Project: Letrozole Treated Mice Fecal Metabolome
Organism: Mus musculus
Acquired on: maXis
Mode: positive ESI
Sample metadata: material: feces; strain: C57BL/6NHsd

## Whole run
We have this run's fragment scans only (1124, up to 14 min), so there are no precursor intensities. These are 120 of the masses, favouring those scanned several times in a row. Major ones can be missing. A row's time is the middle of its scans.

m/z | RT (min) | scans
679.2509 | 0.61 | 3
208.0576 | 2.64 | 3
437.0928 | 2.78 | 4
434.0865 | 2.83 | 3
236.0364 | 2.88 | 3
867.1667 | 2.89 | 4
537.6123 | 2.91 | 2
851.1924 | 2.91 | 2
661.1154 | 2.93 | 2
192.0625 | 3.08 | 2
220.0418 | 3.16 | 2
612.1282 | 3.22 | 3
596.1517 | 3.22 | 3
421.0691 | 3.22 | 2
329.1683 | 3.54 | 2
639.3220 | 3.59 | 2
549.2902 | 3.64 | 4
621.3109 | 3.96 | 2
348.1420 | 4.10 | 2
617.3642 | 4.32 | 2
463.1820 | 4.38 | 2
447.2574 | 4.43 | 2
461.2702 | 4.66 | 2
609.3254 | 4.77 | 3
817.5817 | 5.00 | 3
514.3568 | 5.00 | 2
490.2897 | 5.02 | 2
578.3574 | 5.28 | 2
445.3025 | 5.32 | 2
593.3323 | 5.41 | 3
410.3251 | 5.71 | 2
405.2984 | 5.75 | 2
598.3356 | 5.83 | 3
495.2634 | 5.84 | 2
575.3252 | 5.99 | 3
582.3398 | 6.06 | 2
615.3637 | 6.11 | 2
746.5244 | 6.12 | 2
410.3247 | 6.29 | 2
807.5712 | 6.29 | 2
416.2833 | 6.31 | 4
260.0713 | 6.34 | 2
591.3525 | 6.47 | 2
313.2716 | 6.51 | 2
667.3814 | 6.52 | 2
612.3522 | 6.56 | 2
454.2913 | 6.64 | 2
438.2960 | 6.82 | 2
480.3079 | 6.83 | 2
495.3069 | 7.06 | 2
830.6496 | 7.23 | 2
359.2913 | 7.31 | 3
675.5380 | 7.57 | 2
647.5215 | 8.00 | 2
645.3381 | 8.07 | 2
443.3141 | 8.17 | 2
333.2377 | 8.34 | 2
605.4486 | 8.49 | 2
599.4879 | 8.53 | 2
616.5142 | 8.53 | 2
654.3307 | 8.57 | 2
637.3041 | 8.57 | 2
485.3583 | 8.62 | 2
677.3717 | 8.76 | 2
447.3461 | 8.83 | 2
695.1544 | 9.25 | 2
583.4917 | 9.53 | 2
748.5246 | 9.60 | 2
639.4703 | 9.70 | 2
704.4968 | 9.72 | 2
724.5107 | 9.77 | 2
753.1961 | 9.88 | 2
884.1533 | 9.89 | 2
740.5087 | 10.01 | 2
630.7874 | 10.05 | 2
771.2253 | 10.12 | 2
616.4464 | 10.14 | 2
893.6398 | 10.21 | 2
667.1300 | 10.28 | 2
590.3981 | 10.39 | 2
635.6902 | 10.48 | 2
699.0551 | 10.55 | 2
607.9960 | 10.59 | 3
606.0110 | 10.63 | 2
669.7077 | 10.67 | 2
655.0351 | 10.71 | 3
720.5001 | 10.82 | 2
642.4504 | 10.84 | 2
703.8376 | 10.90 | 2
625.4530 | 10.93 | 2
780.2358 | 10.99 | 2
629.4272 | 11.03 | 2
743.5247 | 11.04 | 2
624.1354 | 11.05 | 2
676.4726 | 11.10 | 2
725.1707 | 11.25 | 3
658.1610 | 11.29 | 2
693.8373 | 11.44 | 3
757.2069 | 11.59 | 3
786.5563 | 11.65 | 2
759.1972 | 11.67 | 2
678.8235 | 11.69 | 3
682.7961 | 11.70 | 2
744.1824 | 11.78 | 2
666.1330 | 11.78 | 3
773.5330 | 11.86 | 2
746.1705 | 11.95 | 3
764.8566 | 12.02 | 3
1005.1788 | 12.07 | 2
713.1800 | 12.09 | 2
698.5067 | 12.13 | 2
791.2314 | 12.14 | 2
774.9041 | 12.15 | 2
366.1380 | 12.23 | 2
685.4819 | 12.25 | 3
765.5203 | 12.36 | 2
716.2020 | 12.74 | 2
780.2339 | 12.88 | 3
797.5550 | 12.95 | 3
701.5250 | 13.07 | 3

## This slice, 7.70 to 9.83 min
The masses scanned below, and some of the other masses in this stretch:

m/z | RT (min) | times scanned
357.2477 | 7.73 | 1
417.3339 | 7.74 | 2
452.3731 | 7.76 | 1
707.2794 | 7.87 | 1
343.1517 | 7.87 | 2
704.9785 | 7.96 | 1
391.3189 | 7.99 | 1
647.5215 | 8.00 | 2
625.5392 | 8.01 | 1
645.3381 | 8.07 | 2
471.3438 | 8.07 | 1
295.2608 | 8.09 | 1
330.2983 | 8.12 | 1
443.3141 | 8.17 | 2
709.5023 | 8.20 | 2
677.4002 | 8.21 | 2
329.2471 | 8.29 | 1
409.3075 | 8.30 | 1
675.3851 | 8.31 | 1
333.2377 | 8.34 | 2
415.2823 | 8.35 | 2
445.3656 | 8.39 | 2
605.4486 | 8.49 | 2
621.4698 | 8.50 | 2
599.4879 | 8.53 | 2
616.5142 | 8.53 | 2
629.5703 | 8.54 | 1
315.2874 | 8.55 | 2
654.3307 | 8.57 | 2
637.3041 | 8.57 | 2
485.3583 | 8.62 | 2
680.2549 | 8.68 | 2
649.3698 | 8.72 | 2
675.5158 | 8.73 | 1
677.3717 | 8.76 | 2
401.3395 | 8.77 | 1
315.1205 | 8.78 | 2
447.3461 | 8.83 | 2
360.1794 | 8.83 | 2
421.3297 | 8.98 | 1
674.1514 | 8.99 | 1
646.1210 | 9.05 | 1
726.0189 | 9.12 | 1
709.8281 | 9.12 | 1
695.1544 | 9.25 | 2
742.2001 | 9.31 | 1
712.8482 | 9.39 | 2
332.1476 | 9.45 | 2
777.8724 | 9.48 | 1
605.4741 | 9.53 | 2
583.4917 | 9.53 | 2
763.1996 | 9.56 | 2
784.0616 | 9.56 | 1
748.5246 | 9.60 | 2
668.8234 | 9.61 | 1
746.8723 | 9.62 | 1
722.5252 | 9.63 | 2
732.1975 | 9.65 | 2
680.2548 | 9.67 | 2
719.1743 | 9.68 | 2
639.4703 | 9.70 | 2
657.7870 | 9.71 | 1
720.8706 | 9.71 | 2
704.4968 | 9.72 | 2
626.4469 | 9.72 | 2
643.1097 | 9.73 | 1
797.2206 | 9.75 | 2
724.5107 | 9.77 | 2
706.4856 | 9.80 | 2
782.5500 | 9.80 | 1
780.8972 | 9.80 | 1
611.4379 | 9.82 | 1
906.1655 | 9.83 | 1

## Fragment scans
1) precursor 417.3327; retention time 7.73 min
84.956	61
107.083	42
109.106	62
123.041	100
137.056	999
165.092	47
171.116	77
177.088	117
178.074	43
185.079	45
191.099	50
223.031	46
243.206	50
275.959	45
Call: Ion formula probably C27H45O3+. This scan alone may not settle the call. Much of the strong signal is not assigned to this ion.

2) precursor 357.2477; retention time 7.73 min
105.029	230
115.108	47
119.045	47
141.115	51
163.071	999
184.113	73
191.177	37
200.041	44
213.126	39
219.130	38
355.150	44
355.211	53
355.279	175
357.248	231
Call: Formula candidates: C17H33N4O4+ 0.11.

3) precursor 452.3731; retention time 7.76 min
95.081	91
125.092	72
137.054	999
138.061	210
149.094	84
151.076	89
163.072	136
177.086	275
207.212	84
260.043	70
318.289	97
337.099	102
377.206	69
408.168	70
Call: Ion C27H50NO4+, likely [M+NH4]+ of C27H46O4; structure open. Much of the strong signal is not assigned to this ion.

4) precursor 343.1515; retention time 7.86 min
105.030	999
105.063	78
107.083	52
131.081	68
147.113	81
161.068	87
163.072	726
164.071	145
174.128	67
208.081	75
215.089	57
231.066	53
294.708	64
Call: Ion formula C20H23O5+; adduct and structure open. This scan alone may not settle the call. Much of the strong signal is not assigned to this ion.

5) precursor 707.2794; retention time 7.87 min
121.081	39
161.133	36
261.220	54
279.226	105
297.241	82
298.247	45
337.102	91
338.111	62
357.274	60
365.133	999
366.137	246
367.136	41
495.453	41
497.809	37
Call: Tentatively Di(propylene glycol) dibenzoate, CC(COCC(C)OC(=O)c1ccccc1)OC(=O)c1ccccc1 (C20H22O5, [2M+Na]+). Class: Benzene and substituted derivatives. Another ion of the same compound would help confirm this.
Assigned peaks: 297.241 C18H33O3+; 279.226 C16H32NaO2+

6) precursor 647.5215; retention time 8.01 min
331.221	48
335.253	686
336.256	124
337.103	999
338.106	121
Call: Ion formula C38H72NaO6+; adduct and structure open.

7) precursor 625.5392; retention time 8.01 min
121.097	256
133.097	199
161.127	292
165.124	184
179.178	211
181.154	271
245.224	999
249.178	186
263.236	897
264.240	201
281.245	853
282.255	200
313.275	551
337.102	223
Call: Ion formula probably C38H73O6+.

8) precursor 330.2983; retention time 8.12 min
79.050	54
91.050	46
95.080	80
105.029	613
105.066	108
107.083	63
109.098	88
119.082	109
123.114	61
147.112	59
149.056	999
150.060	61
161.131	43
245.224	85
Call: Ion formula probably C19H40NO3+. This spectrum alone may not be enough to confirm it. Much of the strong signal is not assigned to this ion.

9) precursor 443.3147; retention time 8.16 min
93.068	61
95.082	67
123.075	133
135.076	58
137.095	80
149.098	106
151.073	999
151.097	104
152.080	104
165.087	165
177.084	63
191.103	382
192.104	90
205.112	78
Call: Ion C28H43O4+, likely [M+H]+ of C28H42O4; structure open. Much of the strong signal is not assigned to this ion.

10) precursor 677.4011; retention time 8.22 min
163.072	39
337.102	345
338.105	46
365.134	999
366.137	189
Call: Formula candidates: C39H58NaO8+ 0.11.

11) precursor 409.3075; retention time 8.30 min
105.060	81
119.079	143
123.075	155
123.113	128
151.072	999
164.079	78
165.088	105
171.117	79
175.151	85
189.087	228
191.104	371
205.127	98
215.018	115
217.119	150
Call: Ion formula probably C28H41O2+. This scan alone may not settle the call. Much of the strong signal is not assigned to this ion.

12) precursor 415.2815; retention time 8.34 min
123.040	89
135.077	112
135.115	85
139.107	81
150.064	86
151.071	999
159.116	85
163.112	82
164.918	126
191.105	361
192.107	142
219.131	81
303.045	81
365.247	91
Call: Ion formula probably C26H39O4+. This scan alone may not settle the call. Much of the strong signal is not assigned to this ion.

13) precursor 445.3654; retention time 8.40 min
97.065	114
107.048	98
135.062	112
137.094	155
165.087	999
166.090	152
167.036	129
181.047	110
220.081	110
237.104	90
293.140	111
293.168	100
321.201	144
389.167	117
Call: Ion formula probably C29H49O3+. Much of the strong signal is not assigned to this ion.

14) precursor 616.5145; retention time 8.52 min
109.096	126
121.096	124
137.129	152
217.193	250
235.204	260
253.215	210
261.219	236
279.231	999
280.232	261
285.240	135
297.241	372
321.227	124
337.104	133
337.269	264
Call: Ion formula probably C35H70NO7+. This scan alone may not settle the call.

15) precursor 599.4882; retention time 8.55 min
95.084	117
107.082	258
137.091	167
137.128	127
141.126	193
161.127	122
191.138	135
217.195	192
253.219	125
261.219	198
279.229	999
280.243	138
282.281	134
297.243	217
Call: Ion formula probably C35H67O7+. This scan alone may not settle the call.

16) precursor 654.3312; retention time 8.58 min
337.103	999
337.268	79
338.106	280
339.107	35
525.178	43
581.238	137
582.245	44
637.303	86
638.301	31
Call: Ion formula probably C33H54NO8P2+.
Assigned peaks: 581.238 C29H43O8P2+; 337.268 C21H37O3+
Structure candidates for C33H50O8P2 [M+NH4]+, most likely first: CC(C)(C)c1ccc(OP2(=O)OCC3(CO2)COP(=O)(Oc2ccc(C(C)(C)C)cc2C(C)(C)C)OC3)c(C(C)(C)C)c1 0.44; other 0.56

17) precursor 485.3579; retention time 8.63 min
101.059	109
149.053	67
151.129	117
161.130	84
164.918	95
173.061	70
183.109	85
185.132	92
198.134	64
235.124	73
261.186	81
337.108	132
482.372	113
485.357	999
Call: Ion formula C29H50NaO4+; adduct and structure open. Another ion of the same compound would help confirm this.

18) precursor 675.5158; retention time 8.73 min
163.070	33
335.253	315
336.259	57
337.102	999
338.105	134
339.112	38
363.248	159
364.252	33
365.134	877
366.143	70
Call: Formula candidates: C39H72NaO7+ 0.11.

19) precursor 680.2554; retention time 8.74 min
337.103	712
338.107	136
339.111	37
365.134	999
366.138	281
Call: Formula candidates: C32H42NO15+ 0.12.

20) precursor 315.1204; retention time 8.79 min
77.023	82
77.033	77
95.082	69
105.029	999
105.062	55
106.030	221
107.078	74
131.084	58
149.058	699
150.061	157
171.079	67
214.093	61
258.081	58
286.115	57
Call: Fragments with one fitting formula: 131.084 C10H11+, 77.023 C2H5O3+.

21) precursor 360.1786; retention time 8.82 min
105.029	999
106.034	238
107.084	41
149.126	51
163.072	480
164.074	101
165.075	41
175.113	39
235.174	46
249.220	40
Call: Ion formula C20H26NO5+; adduct and structure open. This scan alone may not settle the call. Much of the strong signal is not assigned to this ion.

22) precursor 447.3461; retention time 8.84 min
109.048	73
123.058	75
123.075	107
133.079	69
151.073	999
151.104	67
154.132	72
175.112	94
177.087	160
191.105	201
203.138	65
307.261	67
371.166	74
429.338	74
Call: Ion C28H47O4+, likely [M+H]+ of C28H46O4; structure open.
Assigned peaks: 307.261 C20H35O2+; 191.105 C12H15O2+; 151.073 C9H11O2+; 109.048 C3H9O4+
Structure candidates for C28H46O4 [M+H]+, most likely first: 13'-Carboxy-gamma-tocopherol, Cc1c(O)cc2c(c1C)OC(C)(CCCC(C)CCCC(C)CCCC(C)C(=O)O)CC2 0.22; other 0.78

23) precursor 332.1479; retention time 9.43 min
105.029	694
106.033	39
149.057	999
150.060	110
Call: Ion formula probably C18H22NO5+. This spectrum alone may not be enough to confirm it. Much of the strong signal is not assigned to this ion.

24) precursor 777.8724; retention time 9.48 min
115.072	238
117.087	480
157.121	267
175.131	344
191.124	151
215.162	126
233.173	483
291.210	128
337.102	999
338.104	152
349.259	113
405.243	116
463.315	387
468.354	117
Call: Fragments with one fitting formula: 157.121 C9H17O2+.

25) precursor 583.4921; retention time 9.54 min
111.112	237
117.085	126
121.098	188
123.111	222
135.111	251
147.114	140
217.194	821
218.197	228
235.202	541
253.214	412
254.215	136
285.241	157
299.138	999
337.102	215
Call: Fragments with one fitting formula: 135.111 C5H15N2O2+.

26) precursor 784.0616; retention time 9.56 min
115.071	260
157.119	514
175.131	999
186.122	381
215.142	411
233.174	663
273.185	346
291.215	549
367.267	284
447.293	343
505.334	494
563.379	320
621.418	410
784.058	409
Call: Unassigned.

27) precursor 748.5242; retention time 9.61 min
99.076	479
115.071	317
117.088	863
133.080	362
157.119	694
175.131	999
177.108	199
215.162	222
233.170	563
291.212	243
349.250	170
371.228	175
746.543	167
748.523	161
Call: No annotation.

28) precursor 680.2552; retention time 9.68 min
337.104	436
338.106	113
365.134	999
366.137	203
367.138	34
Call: Formula candidates: C32H42NO15+ 0.24.

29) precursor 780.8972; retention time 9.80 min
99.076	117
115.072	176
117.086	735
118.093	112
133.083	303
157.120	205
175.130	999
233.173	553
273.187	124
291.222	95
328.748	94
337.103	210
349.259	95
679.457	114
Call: Unassigned.

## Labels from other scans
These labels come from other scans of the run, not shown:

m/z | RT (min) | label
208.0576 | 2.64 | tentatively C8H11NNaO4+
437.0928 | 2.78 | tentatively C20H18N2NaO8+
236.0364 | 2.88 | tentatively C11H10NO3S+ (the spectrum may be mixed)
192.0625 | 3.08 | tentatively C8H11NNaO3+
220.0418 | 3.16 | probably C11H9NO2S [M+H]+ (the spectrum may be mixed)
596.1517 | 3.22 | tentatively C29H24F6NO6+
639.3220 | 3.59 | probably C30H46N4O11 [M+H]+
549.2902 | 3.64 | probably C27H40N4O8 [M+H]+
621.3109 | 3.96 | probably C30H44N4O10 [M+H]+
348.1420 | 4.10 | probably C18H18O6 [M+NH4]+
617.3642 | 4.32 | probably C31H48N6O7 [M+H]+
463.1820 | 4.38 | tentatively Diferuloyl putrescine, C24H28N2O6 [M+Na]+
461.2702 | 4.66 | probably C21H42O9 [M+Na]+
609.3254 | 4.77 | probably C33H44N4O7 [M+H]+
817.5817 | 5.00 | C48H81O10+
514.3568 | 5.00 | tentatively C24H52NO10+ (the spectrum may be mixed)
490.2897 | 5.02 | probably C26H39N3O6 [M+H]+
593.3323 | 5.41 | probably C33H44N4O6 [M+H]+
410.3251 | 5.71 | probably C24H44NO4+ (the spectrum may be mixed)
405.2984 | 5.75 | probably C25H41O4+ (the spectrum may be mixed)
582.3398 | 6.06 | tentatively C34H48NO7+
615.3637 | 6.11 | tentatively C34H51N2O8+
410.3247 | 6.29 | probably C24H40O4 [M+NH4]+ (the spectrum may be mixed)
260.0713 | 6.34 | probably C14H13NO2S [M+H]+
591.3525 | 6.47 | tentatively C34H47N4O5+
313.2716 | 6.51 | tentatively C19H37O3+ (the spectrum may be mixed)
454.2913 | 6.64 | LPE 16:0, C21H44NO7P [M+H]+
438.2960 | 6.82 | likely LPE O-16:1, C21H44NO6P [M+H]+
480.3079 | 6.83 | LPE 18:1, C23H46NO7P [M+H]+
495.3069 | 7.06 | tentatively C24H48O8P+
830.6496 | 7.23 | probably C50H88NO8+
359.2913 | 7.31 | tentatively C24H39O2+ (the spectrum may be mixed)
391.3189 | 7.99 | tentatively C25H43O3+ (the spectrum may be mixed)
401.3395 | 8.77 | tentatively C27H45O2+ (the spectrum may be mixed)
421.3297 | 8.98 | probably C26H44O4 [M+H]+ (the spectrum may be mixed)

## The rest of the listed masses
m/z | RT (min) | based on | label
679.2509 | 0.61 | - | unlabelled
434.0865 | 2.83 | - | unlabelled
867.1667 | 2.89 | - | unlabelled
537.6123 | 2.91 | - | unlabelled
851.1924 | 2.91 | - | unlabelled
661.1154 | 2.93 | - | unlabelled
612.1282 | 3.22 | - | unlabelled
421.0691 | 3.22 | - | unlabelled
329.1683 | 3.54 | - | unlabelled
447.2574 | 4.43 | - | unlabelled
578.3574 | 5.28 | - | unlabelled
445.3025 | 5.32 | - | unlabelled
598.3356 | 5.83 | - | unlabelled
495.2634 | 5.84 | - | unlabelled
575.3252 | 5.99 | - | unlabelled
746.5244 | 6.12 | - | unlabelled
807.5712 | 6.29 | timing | probably [2M+Na]+ of the molecule that gives 410.3247 (C24H40O4)
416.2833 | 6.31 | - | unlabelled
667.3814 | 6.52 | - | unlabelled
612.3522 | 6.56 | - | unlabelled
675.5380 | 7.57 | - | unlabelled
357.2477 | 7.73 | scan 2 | unlabelled
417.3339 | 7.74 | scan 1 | tentatively C27H45O3+ (the spectrum may be mixed)
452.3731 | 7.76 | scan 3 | probably C27H46O4 [M+NH4]+ (the spectrum may be mixed)
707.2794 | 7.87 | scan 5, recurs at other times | tentatively Di(propylene glycol) dibenzoate, C20H22O5 [2M+Na]+, usually a lab contaminant (perhaps background, or a peak's tail)
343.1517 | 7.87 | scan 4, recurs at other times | probably C20H23O5+ (the spectrum may be mixed) (perhaps background, or a peak's tail)
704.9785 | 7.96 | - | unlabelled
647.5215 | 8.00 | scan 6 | probably C38H72NaO6+
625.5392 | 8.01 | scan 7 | tentatively C38H73O6+
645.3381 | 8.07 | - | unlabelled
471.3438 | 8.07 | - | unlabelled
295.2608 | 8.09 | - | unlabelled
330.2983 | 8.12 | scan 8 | tentatively C19H40NO3+ (the spectrum may be mixed)
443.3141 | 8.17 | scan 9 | probably C28H42O4 [M+H]+ (the spectrum may be mixed)
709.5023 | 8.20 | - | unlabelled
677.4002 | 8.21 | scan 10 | unlabelled
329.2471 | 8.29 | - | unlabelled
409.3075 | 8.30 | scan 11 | tentatively C28H41O2+ (the spectrum may be mixed)
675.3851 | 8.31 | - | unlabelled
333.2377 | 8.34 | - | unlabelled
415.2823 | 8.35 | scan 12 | tentatively C26H39O4+ (the spectrum may be mixed)
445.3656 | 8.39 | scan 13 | tentatively C29H49O3+ (the spectrum may be mixed)
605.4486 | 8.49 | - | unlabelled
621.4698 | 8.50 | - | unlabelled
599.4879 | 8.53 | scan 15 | tentatively C35H67O7+
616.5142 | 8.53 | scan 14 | tentatively C35H70NO7+
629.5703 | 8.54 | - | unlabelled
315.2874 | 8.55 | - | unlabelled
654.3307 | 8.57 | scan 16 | tentatively C33H54NO8P2+
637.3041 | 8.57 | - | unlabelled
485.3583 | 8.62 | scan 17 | probably C29H50NaO4+
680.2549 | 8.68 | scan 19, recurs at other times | unlabelled (perhaps background, or a peak's tail)
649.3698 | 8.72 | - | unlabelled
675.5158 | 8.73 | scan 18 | unlabelled
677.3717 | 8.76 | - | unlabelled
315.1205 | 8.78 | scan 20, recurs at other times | unlabelled (perhaps background, or a peak's tail)
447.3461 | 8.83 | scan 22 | probably C28H46O4 [M+H]+
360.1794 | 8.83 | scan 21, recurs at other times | probably C20H26NO5+ (the spectrum may be mixed) (perhaps background, or a peak's tail)
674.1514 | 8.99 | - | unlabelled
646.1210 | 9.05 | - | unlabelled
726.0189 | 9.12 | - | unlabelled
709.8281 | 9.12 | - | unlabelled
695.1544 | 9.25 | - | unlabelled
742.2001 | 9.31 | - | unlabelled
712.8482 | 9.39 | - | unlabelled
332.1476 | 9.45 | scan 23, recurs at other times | tentatively C18H22NO5+ (the spectrum may be mixed) (perhaps background, or a peak's tail)
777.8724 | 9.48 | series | probably a PEG-type polymer or detergent, one of a series with steps of C2H4O
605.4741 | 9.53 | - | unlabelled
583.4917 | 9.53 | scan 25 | unlabelled
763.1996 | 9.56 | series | probably a PEG-type polymer or detergent, one of a series with steps of C2H4O
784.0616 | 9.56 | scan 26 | unlabelled
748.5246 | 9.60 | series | probably a PEG-type polymer or detergent, one of a series with steps of C2H4O
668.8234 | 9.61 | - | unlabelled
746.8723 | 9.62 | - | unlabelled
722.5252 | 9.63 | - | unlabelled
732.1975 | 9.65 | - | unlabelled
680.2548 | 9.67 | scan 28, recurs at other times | unlabelled (perhaps background, or a peak's tail)
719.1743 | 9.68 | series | probably a PEG-type polymer or detergent, one of a series with steps of C2H4O
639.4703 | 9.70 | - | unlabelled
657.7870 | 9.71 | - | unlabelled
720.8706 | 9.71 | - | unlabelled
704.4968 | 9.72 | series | probably a PEG-type polymer or detergent, one of a series with steps of C2H4O
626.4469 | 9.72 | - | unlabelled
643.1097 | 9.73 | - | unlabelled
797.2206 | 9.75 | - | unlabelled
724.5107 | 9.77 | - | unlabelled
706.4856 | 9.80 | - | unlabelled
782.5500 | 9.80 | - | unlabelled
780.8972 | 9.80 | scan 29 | unlabelled
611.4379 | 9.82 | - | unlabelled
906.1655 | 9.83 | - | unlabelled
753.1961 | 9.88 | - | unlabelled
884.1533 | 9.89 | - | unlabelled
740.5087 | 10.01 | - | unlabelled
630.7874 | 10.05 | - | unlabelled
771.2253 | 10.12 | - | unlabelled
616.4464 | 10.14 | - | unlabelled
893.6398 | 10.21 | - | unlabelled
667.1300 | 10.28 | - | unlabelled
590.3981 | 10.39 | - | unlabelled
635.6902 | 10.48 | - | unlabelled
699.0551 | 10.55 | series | probably a PEG-type polymer or detergent, one of a series with steps of C2H4O
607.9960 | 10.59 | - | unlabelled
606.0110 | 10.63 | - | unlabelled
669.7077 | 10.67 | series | probably a PEG-type polymer or detergent, one of a series with steps of C2H4O
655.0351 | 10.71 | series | probably a PEG-type polymer or detergent, one of a series with steps of C2H4O
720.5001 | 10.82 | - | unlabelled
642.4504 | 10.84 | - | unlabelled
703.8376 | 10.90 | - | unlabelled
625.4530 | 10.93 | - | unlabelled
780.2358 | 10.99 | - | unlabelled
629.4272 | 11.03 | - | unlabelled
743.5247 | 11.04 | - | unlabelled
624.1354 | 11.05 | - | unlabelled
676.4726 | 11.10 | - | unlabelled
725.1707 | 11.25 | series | probably a PEG-type polymer or detergent, one of a series with steps of C2H4O
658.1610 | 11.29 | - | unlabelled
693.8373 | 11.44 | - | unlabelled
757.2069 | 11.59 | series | probably a PEG-type polymer or detergent, one of a series with steps of C2H4O
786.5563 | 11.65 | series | probably a PEG-type polymer or detergent, one of a series with steps of C2H4O
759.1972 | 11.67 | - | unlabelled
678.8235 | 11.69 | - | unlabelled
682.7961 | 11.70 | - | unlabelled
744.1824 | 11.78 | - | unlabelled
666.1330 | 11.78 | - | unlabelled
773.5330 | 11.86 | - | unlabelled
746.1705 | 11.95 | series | probably a PEG-type polymer or detergent, one of a series with steps of C2H4O
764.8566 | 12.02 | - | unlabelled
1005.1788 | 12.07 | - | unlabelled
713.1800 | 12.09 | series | probably a PEG-type polymer or detergent, one of a series with steps of C2H4O
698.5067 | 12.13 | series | probably a PEG-type polymer or detergent, one of a series with steps of C2H4O
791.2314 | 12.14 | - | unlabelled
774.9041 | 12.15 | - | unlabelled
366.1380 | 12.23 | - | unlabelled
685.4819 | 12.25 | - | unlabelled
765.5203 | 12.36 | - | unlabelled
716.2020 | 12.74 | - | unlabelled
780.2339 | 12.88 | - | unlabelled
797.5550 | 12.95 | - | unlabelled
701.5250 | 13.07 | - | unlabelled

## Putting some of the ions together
- At 6.29 min, 2 masses probably come from one molecule, C24H40O4: 410.3247 [M+NH4]+ and 807.5712 [2M+Na]+.